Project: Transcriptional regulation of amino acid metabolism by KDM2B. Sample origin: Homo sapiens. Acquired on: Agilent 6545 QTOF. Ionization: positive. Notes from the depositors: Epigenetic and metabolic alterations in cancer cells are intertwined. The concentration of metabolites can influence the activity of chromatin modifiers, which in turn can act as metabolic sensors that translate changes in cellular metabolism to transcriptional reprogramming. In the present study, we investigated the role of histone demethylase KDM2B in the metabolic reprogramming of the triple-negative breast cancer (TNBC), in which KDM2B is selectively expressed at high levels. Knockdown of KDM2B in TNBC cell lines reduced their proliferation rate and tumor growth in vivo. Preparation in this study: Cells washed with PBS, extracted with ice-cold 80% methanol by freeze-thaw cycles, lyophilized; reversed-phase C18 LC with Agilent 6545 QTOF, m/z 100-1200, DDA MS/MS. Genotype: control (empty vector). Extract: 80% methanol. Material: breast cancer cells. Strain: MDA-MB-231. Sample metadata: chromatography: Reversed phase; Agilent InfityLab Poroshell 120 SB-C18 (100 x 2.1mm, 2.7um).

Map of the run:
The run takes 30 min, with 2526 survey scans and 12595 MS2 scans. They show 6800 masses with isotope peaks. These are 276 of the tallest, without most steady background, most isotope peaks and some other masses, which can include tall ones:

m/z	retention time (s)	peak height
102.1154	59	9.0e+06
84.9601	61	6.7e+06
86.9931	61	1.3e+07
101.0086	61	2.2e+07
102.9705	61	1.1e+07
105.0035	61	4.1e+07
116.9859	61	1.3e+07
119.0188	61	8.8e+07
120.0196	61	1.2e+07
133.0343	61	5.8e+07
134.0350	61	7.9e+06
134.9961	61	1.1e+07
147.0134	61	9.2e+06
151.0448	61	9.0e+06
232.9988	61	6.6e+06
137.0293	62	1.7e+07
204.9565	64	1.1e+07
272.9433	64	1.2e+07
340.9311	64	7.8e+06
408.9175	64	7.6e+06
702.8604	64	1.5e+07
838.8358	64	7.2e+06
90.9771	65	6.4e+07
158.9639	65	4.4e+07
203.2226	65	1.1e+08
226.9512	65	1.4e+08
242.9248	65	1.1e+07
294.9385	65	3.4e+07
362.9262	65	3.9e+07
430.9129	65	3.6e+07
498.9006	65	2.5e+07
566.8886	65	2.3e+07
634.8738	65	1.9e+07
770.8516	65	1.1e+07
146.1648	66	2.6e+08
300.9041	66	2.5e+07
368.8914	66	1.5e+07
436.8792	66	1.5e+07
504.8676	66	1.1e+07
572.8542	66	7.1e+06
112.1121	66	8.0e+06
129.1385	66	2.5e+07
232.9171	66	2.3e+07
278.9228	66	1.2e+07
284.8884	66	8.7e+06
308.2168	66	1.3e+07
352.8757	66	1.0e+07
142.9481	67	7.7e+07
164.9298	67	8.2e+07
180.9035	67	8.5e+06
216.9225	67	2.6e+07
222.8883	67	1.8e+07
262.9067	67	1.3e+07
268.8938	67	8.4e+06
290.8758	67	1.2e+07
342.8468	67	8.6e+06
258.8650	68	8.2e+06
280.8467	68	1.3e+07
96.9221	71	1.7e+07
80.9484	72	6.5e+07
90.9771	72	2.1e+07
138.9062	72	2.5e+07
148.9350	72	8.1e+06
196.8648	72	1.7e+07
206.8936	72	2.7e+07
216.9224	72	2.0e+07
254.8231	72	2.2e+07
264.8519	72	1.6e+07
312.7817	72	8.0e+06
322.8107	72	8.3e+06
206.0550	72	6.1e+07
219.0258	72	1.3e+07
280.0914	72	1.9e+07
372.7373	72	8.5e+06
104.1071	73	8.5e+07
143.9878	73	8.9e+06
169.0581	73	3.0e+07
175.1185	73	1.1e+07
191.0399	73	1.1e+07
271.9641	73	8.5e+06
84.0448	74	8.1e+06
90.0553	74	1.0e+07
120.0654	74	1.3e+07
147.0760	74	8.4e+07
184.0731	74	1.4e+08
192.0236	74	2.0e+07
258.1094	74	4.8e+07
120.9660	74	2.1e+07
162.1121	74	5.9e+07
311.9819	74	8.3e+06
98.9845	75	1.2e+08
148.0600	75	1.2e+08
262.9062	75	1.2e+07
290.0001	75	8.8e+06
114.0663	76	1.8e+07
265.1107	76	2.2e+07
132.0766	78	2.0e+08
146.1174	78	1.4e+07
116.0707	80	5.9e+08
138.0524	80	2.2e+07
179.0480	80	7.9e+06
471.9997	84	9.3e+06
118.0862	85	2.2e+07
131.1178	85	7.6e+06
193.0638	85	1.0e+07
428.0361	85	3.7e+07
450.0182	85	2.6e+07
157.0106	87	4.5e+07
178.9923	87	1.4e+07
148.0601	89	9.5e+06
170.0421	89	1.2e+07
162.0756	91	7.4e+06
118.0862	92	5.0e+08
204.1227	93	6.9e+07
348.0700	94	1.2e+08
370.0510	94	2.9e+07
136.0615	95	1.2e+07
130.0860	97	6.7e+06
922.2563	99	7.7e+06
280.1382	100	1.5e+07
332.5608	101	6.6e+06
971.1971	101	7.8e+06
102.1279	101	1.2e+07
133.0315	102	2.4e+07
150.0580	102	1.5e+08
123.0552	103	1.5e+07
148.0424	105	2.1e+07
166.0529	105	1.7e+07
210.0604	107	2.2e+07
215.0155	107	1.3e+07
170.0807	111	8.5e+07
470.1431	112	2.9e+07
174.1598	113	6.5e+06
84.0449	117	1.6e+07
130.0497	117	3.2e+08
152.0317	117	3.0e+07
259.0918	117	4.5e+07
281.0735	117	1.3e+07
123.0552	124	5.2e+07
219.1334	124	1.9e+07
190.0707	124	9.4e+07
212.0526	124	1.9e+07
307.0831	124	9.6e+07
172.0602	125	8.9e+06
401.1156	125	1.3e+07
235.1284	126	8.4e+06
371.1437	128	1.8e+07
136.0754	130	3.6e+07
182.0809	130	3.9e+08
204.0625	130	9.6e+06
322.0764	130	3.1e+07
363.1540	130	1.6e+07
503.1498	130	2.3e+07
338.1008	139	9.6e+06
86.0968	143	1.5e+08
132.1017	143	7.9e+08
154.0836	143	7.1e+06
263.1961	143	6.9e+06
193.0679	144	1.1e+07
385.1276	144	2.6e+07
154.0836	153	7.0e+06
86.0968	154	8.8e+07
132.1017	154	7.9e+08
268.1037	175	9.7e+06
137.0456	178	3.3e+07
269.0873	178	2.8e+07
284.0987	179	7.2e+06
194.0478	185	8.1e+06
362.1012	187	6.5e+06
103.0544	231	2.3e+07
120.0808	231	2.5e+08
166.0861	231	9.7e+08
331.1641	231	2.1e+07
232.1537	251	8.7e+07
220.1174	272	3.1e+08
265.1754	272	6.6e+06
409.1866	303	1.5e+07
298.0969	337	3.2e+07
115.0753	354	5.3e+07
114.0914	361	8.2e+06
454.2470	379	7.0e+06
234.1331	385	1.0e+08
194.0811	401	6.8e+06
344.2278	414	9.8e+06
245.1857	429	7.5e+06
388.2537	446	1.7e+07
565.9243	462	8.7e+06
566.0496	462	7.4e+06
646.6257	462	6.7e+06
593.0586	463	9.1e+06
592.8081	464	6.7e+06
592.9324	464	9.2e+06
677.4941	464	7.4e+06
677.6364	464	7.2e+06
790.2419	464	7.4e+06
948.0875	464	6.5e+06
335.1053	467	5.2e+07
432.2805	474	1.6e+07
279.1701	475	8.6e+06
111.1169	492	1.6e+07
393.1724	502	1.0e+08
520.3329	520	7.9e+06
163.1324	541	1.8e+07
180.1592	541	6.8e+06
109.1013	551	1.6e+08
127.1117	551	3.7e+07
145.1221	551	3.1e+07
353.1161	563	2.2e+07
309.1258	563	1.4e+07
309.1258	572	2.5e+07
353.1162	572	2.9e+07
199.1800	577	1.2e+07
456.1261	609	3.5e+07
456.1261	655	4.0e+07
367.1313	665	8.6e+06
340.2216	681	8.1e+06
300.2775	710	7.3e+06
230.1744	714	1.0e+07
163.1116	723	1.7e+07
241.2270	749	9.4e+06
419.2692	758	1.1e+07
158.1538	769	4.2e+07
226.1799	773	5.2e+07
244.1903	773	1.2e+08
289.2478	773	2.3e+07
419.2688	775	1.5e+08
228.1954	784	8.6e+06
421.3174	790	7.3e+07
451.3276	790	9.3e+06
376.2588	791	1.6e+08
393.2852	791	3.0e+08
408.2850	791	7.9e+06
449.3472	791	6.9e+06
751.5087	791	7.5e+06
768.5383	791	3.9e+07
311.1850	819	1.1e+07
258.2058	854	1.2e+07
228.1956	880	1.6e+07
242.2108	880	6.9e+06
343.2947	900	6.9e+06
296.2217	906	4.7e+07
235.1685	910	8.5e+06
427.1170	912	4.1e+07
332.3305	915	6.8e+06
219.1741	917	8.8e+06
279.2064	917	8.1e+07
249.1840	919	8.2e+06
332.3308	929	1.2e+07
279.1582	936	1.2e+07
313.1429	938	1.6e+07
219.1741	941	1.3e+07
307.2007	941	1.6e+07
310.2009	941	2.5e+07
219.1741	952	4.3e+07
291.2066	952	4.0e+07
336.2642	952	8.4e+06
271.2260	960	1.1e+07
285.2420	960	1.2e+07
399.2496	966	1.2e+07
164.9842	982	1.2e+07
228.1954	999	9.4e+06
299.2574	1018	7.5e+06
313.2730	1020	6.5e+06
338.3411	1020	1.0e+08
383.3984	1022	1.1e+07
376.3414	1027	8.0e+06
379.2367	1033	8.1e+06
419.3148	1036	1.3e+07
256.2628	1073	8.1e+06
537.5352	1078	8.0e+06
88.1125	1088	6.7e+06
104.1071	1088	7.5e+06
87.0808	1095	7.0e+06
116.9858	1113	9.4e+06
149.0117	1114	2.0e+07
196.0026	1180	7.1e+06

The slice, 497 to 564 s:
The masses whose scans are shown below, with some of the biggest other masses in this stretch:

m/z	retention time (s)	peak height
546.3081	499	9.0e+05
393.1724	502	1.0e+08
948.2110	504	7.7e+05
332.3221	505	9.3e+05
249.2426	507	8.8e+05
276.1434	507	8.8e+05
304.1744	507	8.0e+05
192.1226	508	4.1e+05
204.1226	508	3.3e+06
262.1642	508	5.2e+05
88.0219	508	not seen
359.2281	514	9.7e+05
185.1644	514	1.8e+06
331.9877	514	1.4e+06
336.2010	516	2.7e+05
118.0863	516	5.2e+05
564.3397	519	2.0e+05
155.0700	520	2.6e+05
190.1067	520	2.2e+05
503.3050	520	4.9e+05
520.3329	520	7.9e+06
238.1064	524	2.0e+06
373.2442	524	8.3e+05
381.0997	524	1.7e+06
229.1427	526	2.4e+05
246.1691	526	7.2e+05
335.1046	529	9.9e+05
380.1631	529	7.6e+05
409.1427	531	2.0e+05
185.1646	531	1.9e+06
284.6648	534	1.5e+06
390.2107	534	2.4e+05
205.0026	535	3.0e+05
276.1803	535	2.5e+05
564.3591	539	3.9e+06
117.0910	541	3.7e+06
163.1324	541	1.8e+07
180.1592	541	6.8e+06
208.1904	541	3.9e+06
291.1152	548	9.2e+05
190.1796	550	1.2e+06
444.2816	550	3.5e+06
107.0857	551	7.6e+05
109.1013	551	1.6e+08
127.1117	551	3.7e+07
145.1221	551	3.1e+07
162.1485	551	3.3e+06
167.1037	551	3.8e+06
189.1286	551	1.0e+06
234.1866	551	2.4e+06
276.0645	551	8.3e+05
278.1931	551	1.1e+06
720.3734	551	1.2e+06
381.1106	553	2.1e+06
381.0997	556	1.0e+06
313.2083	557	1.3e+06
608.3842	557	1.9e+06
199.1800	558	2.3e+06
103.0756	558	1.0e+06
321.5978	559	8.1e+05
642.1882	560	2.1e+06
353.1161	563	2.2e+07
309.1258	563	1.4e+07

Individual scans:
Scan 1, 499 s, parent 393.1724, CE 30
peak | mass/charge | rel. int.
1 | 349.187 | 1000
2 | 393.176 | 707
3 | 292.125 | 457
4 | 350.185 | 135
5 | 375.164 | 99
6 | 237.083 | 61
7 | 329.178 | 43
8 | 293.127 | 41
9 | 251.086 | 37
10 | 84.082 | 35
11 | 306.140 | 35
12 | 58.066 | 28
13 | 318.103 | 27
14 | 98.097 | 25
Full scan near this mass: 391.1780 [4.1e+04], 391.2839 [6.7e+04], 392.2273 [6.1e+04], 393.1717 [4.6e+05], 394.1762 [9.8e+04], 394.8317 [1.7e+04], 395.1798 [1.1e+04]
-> Sparfloxacin, C19H22F2N4O3, [M+H]+, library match (level 2). SMILES CC1CN(c2c(F)c(N)c3c(=O)c(C(=O)O)cn(C4CC4)c3c2F)CC(C)N1. Class: Organoheterocyclic compounds / Quinolines and derivatives.
Peak assignments:
- 393.176 C19H23F2N4O3+ precursor
- 375.164 C19H21F2N4O2+ (loss of H2O)
- 329.178 C18H22FN4O+ (loss of CHFO2)
- 292.125 C18H15FN3+
- 98.097 C6H12N+
- 84.082 C5H10N+
- 58.066 C3H8N+

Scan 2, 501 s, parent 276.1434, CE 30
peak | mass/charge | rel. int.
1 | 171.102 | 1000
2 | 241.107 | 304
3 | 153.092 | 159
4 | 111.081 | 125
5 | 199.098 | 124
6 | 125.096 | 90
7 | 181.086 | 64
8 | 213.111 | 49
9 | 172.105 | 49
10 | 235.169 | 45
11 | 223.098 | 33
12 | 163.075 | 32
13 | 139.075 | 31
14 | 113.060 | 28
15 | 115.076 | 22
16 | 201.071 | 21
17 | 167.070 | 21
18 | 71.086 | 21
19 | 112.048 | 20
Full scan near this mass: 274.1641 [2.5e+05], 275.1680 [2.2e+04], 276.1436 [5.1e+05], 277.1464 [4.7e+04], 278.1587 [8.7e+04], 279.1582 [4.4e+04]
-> Likely formula C12H18O6 ([M+NH4]+, ion C12H22NO6+).
Peak assignments:
- 241.107 C12H17O5+ (loss of H2O + NH3)
- 199.098 C10H15O4+ (loss of C2H7NO2)
- 181.086 C10H13O3+
- 171.102 C9H15O3+
- 153.092 C9H13O2+
- 125.096 C8H13O+
- 111.081 C7H11O+

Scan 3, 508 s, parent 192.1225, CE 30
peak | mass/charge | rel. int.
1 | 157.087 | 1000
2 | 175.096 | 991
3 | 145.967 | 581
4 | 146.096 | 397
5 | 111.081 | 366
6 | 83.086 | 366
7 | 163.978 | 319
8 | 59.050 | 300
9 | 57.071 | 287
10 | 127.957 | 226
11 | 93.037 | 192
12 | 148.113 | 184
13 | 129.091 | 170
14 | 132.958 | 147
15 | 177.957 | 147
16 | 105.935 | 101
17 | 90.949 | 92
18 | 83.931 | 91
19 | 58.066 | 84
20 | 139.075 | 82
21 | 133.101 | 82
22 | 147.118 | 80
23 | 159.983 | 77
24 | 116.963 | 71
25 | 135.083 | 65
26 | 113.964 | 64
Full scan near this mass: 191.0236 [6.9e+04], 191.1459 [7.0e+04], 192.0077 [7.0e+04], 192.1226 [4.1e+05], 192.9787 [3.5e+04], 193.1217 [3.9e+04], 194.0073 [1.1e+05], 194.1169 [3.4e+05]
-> Likely formula C8H14O4 ([M+NH4]+, ion C8H18NO4+).
Peak assignments:
- 175.096 C8H15O4+ (loss of NH3)
- 157.087 C8H13O3+ (loss of H2O + NH3)
- 139.075 C8H11O2+ (loss of 2 H2O + NH3)
- 129.091 C7H13O2+ (loss of CH5NO2)
- 111.081 C7H11O+
- 83.086 C6H11+
- 59.050 C3H7O+
- 57.071 C4H9+

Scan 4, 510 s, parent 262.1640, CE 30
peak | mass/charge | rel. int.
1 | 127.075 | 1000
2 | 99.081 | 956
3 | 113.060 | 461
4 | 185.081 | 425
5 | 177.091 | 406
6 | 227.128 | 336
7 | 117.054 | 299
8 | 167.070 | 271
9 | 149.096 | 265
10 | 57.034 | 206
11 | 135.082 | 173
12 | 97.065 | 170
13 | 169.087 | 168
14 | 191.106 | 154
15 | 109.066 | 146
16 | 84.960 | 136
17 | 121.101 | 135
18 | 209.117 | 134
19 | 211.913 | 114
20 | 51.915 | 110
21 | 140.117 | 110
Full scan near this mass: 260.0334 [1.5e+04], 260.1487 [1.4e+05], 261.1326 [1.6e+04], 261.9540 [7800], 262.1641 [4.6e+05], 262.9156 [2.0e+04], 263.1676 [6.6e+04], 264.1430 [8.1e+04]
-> Likely formula C12H20O5 ([M+NH4]+, ion C12H24NO5+).
Peak assignments:
- 227.128 C12H19O4+ (loss of H2O + NH3)
- 209.117 C12H17O3+ (loss of 2 H2O + NH3)
- 185.081 C9H13O4+
- 177.091 C11H13O2+
- 169.087 C9H13O3+
- 167.070 C9H11O3+
- 149.096 C10H13O+
- 135.082 C9H11O+
- 127.075 C7H11O2+
- 121.101 C9H13+
- 117.054 C5H9O3+
- 113.060 C6H9O2+
- 109.066 C7H9O+
- 99.081 C6H11O+
- 97.065 C6H9O+
- 57.034 C3H5O+

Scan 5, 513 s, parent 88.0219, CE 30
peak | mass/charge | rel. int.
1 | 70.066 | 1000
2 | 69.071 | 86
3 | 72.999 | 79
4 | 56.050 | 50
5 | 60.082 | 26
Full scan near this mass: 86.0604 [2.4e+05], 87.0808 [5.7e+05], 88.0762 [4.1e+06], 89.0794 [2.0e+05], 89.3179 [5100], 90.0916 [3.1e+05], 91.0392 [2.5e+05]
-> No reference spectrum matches. No formula scored well. Small ions: 56.050 C3H6N+.

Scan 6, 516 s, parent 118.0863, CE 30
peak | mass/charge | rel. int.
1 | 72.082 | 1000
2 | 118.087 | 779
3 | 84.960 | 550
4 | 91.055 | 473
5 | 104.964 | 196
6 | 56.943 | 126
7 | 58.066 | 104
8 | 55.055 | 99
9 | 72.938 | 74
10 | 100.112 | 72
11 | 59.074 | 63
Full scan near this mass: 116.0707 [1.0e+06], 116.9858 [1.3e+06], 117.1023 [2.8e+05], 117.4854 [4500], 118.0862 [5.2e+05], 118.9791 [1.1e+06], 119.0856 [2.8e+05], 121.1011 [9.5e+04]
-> The ion is C5H12NO2+.

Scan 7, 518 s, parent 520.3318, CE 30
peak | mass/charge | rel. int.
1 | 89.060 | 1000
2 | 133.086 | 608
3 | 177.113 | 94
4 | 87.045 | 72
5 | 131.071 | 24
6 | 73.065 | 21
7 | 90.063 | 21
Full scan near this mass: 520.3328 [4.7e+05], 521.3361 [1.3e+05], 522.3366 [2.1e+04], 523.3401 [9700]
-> undecaethylene glycol, C22H46O12, [M+NH4]+, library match (level 2). SMILES OCCOCCOCCOCCOCCOCCOCCOCCOCCOCCOCCO. Class: Organic oxygen compounds / Organooxygen compounds.
Peak assignments:
- 177.113 C8H17O4+ (*CCOCCOCCOCCO)
- 133.086 C6H13O3+ (*CCOCCOCCO)
- 131.071 C6H11O3+
- 89.060 C4H9O2+ (*CCOCCO)
- 87.045 C4H7O2+
- 73.065 C4H9O+

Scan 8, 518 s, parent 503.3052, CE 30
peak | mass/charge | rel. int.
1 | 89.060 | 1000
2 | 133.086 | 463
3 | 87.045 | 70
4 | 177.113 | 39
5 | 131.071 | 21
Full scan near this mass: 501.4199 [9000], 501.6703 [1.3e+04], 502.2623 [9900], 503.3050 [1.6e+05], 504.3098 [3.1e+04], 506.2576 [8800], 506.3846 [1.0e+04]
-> Comes out with scan 7, and together they fit one molecule, C22H46O12, as [M+NH4]+ there and [M+H]+ here. undecaethylene glycol, C22H46O12, [M+H]+, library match (level 2). SMILES OCCOCCOCCOCCOCCOCCOCCOCCOCCOCCOCCO. Class: Organic oxygen compounds / Organooxygen compounds.
Peak assignments:
- 177.113 C8H17O4+ (*CCOCCOCCOCCO)
- 133.086 C6H13O3+ (*CCOCCOCCO)
- 131.071 C6H11O3+
- 89.060 C4H9O2+ (*CCOCCO)
- 87.045 C4H7O2+

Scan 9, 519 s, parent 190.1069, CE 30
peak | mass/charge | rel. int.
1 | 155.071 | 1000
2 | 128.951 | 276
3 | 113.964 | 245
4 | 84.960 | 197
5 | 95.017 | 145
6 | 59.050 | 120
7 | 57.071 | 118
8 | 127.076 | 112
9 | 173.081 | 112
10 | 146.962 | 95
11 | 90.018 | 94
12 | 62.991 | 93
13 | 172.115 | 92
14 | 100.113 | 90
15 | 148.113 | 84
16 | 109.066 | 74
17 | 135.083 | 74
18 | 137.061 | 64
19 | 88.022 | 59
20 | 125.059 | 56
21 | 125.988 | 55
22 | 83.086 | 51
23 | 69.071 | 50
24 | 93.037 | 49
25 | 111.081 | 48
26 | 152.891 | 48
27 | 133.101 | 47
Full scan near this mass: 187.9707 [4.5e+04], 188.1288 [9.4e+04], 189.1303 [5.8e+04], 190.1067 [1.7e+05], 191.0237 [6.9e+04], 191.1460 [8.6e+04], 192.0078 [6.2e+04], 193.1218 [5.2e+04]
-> Likely formula C8H12O4 ([M+NH4]+, ion C8H16NO4+).
Peak assignments:
- 173.081 C8H13O4+ (loss of NH3)
- 155.071 C8H11O3+ (loss of H2O + NH3)
- 127.076 C7H11O2+ (loss of CH5NO2)
- 125.059 C7H9O2+
- 111.081 C7H11O+ (loss of CH5NO3)
- 109.066 C7H9O+
- 83.086 C6H11+
- 69.071 C5H9+
- 59.050 C3H7O+
- 57.071 C4H9+

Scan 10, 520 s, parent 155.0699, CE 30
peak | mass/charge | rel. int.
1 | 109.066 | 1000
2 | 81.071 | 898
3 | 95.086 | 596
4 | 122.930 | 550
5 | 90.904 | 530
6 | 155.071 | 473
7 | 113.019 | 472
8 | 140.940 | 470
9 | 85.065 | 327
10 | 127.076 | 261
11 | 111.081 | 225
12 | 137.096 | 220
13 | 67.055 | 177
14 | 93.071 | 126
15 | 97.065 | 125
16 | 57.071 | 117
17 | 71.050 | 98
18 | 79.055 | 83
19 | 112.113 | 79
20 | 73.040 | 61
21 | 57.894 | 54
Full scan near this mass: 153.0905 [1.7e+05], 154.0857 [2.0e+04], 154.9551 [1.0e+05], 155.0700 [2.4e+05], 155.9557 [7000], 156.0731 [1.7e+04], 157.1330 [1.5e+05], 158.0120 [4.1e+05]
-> Comes out with scan 9, which has this ion among its fragments, so it may be a piece formed before the scan. From this scan alone: The ion is C8H11O3+.
Peak assignments:
- 155.071 C8H11O3+ precursor
- 127.076 C7H11O2+ (loss of CO)
- 111.081 C7H11O+ (loss of CO2)
- 109.066 C7H9O+ (loss of CH2O2)
- 97.065 C6H9O+ (loss of C2H2O2)
- 93.071 C7H9+ (loss of CH2O3)
- 85.065 C5H9O+ (loss of C3H2O2)
- 81.071 C6H9+ (loss of C2H2O3)
- 79.055 C6H7+ (loss of C2H4O3)
- 71.050 C4H7O+ (loss of C4H4O2)
- 67.055 C5H7+ (loss of C3H4O3)
- 57.071 C4H9+ (loss of C4H2O3)

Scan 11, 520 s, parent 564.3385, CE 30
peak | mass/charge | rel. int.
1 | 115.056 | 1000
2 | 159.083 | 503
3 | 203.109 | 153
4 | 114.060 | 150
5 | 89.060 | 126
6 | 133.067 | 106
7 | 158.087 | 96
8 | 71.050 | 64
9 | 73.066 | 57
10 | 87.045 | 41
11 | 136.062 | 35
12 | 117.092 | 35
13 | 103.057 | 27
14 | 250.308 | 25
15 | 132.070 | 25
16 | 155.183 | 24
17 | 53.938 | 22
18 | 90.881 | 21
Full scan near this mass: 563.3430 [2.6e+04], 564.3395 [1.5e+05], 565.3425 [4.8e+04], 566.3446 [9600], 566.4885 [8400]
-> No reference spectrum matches. No formula scored well. Small ions: 89.060 C4H9O2+, 73.066 C4H9O+, 71.050 C4H7O+.

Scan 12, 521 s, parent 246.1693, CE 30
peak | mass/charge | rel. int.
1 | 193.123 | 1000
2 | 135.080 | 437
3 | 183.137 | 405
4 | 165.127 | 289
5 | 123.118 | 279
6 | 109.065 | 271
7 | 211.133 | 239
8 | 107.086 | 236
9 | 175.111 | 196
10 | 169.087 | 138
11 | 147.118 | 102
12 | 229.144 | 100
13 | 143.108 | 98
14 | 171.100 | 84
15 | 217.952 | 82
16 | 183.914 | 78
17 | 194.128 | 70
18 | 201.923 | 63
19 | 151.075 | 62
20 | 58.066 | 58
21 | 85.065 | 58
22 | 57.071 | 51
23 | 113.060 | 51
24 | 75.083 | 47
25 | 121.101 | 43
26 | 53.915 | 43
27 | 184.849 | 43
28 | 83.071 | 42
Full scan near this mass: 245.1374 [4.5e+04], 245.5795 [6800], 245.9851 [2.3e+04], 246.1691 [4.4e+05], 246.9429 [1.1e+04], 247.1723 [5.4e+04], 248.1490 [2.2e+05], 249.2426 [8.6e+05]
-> Likely formula C12H20O4 ([M+NH4]+, ion C12H24NO4+).
Candidates for C12H20O4 [M+NH4]+, with the chance of each:
- 0.15 4-hydroxy-3,5-dimethyl-6-[(2S)-4-oxopentan-2-yl]oxan-2-one, CC(=O)CC(C)C1OC(=O)C(C)C(O)C1C
- 0.85 not listed
Peak assignments:
- 229.144 C12H21O4+ (loss of NH3)
- 211.133 C12H19O3+ (loss of H2O + NH3)
- 193.123 C12H17O2+ (loss of 2 H2O + NH3)
- 175.111 C12H15O+
- 169.087 C9H13O3+
- 151.075 C9H11O2+
- 147.118 C11H15+
- 143.108 C8H15O2+
- 135.080 C9H11O+
- 123.118 C9H15+
- 121.101 C9H13+
- 113.060 C6H9O2+
- 109.065 C7H9O+
- 107.086 C8H11+
- 85.065 C5H9O+
- 57.071 C4H9+

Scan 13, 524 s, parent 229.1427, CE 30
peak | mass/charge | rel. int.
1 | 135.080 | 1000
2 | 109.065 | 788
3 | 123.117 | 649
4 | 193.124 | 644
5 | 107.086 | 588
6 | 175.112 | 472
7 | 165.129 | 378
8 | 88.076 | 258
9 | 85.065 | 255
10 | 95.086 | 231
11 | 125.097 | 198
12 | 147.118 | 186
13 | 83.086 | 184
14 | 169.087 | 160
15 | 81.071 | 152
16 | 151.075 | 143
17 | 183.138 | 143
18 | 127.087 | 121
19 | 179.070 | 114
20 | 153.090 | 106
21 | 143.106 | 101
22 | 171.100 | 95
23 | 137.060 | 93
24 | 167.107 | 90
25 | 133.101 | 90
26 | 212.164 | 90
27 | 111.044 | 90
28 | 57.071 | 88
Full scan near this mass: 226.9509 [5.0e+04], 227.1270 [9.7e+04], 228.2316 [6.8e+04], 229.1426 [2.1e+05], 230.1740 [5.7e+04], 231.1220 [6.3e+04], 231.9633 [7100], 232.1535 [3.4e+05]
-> Elutes with scan 12, and the two masses fit one molecule, C12H20O4, as [M+NH4]+ there and [M+H]+ here. So this ion is probably C12H21O4+.
Peak assignments:
- 193.124 C12H17O2+ (loss of 2 H2O)
- 183.138 C11H19O2+ (loss of CH2O2)
- 175.112 C12H15O+ (loss of 3 H2O)
- 169.087 C9H13O3+ (loss of C3H8O)
- 167.107 C10H15O2+ (loss of C2H6O2)
- 165.129 C11H17O+ (loss of CH2O2 + H2O)
- 151.075 C9H11O2+
- 147.118 C11H15+
- 135.080 C9H11O+
- 133.101 C10H13+
- 125.097 C8H13O+
- 123.117 C9H15+
- 111.044 C6H7O2+
- 109.065 C7H9O+
- 107.086 C8H11+
- 95.086 C7H11+
- 85.065 C5H9O+
- 83.086 C6H11+
- 81.071 C6H9+
- 57.071 C4H9+

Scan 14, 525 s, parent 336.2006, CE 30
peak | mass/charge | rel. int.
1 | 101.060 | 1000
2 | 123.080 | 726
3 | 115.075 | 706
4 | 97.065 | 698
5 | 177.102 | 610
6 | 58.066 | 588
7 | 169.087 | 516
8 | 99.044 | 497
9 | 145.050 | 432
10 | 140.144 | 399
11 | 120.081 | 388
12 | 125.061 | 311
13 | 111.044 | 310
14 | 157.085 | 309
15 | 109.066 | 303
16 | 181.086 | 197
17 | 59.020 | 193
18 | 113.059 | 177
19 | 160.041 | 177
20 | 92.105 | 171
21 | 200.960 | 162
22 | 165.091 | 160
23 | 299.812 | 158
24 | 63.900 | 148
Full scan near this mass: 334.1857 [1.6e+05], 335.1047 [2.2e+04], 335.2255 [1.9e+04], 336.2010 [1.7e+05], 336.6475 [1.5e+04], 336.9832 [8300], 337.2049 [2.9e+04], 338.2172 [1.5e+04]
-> The ion is C15H30NO7+.
Peak assignments:
- 181.086 C10H13O3+
- 169.087 C9H13O3+
- 165.091 C10H13O2+
- 145.050 C6H9O4+
- 125.061 C7H9O2+
- 123.080 C8H11O+
- 115.075 C6H11O2+
- 111.044 C6H7O2+
- 109.066 C7H9O+
- 101.060 C5H9O2+
- 99.044 C5H7O2+
- 97.065 C6H9O+

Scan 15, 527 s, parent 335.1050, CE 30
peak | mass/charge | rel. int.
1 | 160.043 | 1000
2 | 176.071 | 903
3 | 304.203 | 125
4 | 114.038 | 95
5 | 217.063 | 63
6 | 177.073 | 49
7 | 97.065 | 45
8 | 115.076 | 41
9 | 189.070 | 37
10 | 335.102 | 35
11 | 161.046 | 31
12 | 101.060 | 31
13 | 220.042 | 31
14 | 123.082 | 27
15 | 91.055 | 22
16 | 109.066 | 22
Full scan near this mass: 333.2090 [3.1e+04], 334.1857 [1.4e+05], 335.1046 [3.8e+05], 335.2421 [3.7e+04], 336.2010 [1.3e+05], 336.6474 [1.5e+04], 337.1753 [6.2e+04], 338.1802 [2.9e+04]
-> Neutral formula C16H18N2O4S ([M+H]+); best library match Penicillin G, SMILES CC1(C)SC2C(NC(=O)Cc3ccccc3)C(=O)N2C1C(=O)O. Belongs to Carboxylic acids and derivatives.
Peak assignments:
- 176.071 C10H10NO2+
- 160.043 C6H10NO2S+
- 114.038 C5H8NS+
- 91.055 C7H7+ benzyl/tropylium

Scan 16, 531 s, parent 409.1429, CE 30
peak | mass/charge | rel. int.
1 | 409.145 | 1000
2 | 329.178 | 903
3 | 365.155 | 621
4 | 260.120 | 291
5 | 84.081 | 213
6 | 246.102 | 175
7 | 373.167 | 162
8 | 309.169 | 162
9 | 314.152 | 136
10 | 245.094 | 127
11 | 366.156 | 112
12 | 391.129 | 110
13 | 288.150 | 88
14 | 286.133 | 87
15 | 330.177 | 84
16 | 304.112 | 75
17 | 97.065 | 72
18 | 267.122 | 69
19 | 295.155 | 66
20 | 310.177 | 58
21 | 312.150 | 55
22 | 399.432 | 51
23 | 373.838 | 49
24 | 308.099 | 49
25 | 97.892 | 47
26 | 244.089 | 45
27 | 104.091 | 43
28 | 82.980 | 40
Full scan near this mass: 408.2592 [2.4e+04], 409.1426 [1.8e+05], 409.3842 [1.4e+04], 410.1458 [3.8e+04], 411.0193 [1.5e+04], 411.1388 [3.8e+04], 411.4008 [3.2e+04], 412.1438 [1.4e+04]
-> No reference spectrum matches. No formula scored well. Mass differences fit CO2 to 365.155. Small ions: 97.065 C6H9O+, 84.081 C5H10N+. Possible markers: 84.081 (lysine or pipecolate immonium).

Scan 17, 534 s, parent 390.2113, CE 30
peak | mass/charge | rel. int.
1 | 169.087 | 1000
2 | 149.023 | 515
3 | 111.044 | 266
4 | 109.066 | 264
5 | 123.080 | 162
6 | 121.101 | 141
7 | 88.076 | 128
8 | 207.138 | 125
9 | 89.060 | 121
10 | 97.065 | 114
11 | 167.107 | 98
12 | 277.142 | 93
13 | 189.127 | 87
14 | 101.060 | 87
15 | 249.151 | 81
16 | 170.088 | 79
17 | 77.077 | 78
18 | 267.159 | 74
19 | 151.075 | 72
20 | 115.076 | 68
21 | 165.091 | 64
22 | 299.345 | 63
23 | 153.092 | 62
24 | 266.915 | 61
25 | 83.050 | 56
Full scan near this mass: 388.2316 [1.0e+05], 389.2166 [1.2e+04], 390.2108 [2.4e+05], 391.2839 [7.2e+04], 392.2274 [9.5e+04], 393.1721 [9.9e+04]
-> The ion is C18H32NO8+.
Peak assignments:
- 267.159 C15H23O4+
- 207.138 C13H19O2+
- 169.087 C9H13O3+
- 167.107 C10H15O2+
- 165.091 C10H13O2+
- 153.092 C9H13O2+
- 151.075 C9H11O2+
- 149.023 C8H5O3+
- 123.080 C8H11O+
- 121.101 C9H13+
- 115.076 C6H11O2+
- 111.044 C6H7O2+
- 109.066 C7H9O+
- 101.060 C5H9O2+
- 97.065 C6H9O+
- 89.060 C4H9O2+
- 83.050 C5H7O+

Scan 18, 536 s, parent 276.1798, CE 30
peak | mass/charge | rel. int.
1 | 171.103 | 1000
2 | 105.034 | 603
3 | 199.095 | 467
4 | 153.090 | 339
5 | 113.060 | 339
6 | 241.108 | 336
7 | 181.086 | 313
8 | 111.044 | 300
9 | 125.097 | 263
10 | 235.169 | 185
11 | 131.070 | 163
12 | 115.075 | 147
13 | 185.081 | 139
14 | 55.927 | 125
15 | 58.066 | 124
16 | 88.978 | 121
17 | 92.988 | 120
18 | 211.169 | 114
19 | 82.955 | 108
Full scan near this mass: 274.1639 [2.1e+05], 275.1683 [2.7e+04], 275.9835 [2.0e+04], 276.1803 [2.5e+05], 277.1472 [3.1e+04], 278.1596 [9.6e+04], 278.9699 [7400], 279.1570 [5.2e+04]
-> The ion is C13H26NO5+. This ion alone may not settle the call.
Peak assignments:
- 181.086 C10H13O3+
- 171.103 C9H15O3+
- 125.097 C8H13O+
- 115.075 C6H11O2+
- 113.060 C6H9O2+
- 111.044 C6H7O2+
- 105.034 C7H5O+
- 58.066 C3H8N+

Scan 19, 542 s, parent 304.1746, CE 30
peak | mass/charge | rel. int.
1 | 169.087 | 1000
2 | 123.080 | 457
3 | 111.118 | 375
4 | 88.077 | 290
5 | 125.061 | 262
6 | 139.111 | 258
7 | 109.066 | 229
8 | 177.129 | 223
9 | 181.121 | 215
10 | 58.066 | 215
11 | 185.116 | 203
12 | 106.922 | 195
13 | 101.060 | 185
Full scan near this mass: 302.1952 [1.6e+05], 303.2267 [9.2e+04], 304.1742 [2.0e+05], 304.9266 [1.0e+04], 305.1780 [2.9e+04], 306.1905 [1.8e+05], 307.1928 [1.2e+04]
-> The ion is C14H26NO6+.
Peak assignments:
- 177.129 C12H17O+
- 169.087 C9H13O3+
- 125.061 C7H9O2+
- 123.080 C8H11O+
- 111.118 C8H15+
- 109.066 C7H9O+
- 101.060 C5H9O2+
- 88.077 C4H10NO+
- 58.066 C3H8N+

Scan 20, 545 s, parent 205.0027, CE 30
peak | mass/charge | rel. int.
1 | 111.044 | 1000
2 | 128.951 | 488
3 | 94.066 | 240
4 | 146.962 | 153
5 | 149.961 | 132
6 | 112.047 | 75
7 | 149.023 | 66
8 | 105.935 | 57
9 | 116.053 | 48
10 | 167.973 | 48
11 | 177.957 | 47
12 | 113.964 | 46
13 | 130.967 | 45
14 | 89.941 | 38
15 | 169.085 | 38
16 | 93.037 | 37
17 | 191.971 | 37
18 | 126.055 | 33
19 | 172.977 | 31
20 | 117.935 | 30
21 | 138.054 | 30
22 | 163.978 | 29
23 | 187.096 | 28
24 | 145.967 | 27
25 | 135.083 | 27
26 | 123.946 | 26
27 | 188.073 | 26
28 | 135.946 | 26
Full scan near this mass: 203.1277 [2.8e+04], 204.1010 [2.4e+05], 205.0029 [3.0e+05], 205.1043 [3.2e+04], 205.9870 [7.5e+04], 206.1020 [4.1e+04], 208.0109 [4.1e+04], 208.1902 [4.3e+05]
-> Likely inorganic or metal-containing ion.

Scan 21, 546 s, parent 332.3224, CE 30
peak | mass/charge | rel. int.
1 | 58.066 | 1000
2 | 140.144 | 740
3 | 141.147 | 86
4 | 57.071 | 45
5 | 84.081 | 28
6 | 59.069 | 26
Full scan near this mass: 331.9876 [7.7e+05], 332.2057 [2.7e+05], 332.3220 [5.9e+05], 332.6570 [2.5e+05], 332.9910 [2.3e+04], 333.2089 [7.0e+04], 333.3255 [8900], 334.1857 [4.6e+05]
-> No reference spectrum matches. No formula scored well. Small ions: 58.066 C3H8N+. The spectrum may be mixed.

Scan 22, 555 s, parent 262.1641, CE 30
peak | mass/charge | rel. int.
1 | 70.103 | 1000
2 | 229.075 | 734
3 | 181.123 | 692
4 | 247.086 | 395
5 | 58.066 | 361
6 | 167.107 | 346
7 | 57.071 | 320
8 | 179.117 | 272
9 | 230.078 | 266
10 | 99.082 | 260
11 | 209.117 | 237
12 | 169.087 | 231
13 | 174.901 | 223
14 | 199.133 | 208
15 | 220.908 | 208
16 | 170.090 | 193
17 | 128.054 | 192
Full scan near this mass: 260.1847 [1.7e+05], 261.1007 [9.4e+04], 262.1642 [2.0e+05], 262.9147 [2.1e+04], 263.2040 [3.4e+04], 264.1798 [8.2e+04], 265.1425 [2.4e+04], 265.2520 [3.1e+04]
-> Ion formula probably C12H24NO5+. A better scan would help confirm this.

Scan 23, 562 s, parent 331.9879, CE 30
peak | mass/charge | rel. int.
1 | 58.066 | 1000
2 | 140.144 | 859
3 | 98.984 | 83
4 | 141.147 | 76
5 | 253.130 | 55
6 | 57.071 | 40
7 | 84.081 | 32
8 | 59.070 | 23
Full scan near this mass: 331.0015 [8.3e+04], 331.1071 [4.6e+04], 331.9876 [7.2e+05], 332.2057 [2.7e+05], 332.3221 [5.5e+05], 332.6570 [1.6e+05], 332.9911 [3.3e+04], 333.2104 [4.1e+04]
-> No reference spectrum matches. No formula scored well. Small ions: 58.066 C3H8N+. The spectrum may be mixed.

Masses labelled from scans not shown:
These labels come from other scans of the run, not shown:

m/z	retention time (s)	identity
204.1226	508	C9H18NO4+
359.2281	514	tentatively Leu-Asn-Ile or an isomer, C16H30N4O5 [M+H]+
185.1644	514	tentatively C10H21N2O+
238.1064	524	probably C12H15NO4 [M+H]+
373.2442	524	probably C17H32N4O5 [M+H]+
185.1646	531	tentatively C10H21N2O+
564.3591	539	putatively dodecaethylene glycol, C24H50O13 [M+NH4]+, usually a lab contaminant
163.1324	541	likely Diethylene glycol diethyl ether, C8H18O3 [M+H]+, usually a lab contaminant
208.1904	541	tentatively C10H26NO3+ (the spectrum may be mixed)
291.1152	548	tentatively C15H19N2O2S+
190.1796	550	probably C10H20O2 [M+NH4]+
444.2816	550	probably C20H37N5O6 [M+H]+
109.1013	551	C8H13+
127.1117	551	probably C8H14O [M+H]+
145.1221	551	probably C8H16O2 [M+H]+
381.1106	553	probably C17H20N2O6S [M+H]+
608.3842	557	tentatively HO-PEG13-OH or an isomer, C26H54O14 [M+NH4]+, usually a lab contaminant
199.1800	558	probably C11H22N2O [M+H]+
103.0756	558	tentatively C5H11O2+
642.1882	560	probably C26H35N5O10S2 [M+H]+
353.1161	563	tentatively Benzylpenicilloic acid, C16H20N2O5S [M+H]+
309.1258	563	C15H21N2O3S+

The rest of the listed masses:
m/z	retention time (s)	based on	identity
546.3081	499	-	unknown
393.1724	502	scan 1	putatively Sparfloxacin, C19H22F2N4O3 [M+H]+
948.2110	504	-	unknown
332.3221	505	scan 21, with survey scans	probably an isotope peak of 331.9877
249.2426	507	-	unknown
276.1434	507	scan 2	probably C12H18O6 [M+NH4]+
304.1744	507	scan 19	C14H26NO6+
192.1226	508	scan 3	probably C8H14O4 [M+NH4]+
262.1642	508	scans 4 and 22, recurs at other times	probably C12H20O5 [M+NH4]+ (perhaps background, or a peak's tail)
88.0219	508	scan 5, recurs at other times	unknown (perhaps background, or a peak's tail)
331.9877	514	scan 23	unknown
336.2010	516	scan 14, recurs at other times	C15H30NO7+ (perhaps background, or a peak's tail)
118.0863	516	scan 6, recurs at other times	probably C5H12NO2+ (perhaps background, or a peak's tail)
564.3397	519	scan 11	unknown
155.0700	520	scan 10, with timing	C8H11O3+, probably an in-source fragment of the molecule that gives 190.1067 (C8H12O4)
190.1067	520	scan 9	probably C8H12O4 [M+NH4]+
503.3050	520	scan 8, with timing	probably [M+H]+ of the molecule that gives 520.3329 (putatively undecaethylene glycol), usually a lab contaminant
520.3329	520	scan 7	putatively undecaethylene glycol, C22H46O12 [M+NH4]+, usually a lab contaminant
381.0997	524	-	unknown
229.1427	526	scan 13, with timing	probably [M+H]+ of the molecule that gives 246.1691 (C12H20O4)
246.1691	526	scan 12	probably C12H20O4 [M+NH4]+
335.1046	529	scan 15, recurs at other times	putatively Penicillin G, C16H18N2O4S [M+H]+ (perhaps background, or a peak's tail)
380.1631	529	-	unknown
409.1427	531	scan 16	unknown
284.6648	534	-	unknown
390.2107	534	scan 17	C18H32NO8+
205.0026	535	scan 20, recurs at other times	probably an inorganic or metal-containing ion (perhaps background, or a peak's tail)
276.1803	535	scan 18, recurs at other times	probably C13H26NO5+ (perhaps background, or a peak's tail)
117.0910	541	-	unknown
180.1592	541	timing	probably [M+NH4]+ of the molecule that gives 163.1324 (likely Diethylene glycol diethyl ether), usually a lab contaminant
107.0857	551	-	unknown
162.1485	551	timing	probably [M+NH4]+ of the molecule that gives 145.1221 (C8H16O2)
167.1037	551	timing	probably [M+Na]+ of the molecule that gives 145.1221 (C8H16O2)
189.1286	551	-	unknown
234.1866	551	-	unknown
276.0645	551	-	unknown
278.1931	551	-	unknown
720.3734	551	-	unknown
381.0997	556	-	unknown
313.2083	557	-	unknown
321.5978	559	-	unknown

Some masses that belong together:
- At 520 s, 2 masses probably come from one molecule, putatively undecaethylene glycol (C22H46O12), usually a lab contaminant: 520.3329 [M+NH4]+ and 503.3050 [M+H]+.
- At 520 s, 2 masses probably come from one molecule, C8H12O4: 190.1067 [M+NH4]+ and 155.0700 fragment.
- At 526 s, 2 masses probably come from one molecule, C12H20O4: 246.1691 [M+NH4]+ and 229.1427 [M+H]+.
- At 541 s, 2 masses probably come from one molecule, likely Diethylene glycol diethyl ether (C8H18O3), usually a lab contaminant: 163.1324 [M+H]+ and 180.1592 [M+NH4]+.
- At 551 s, 3 masses probably come from one molecule, C8H16O2: 145.1221 [M+H]+, 167.1037 [M+Na]+ and 162.1485 [M+NH4]+.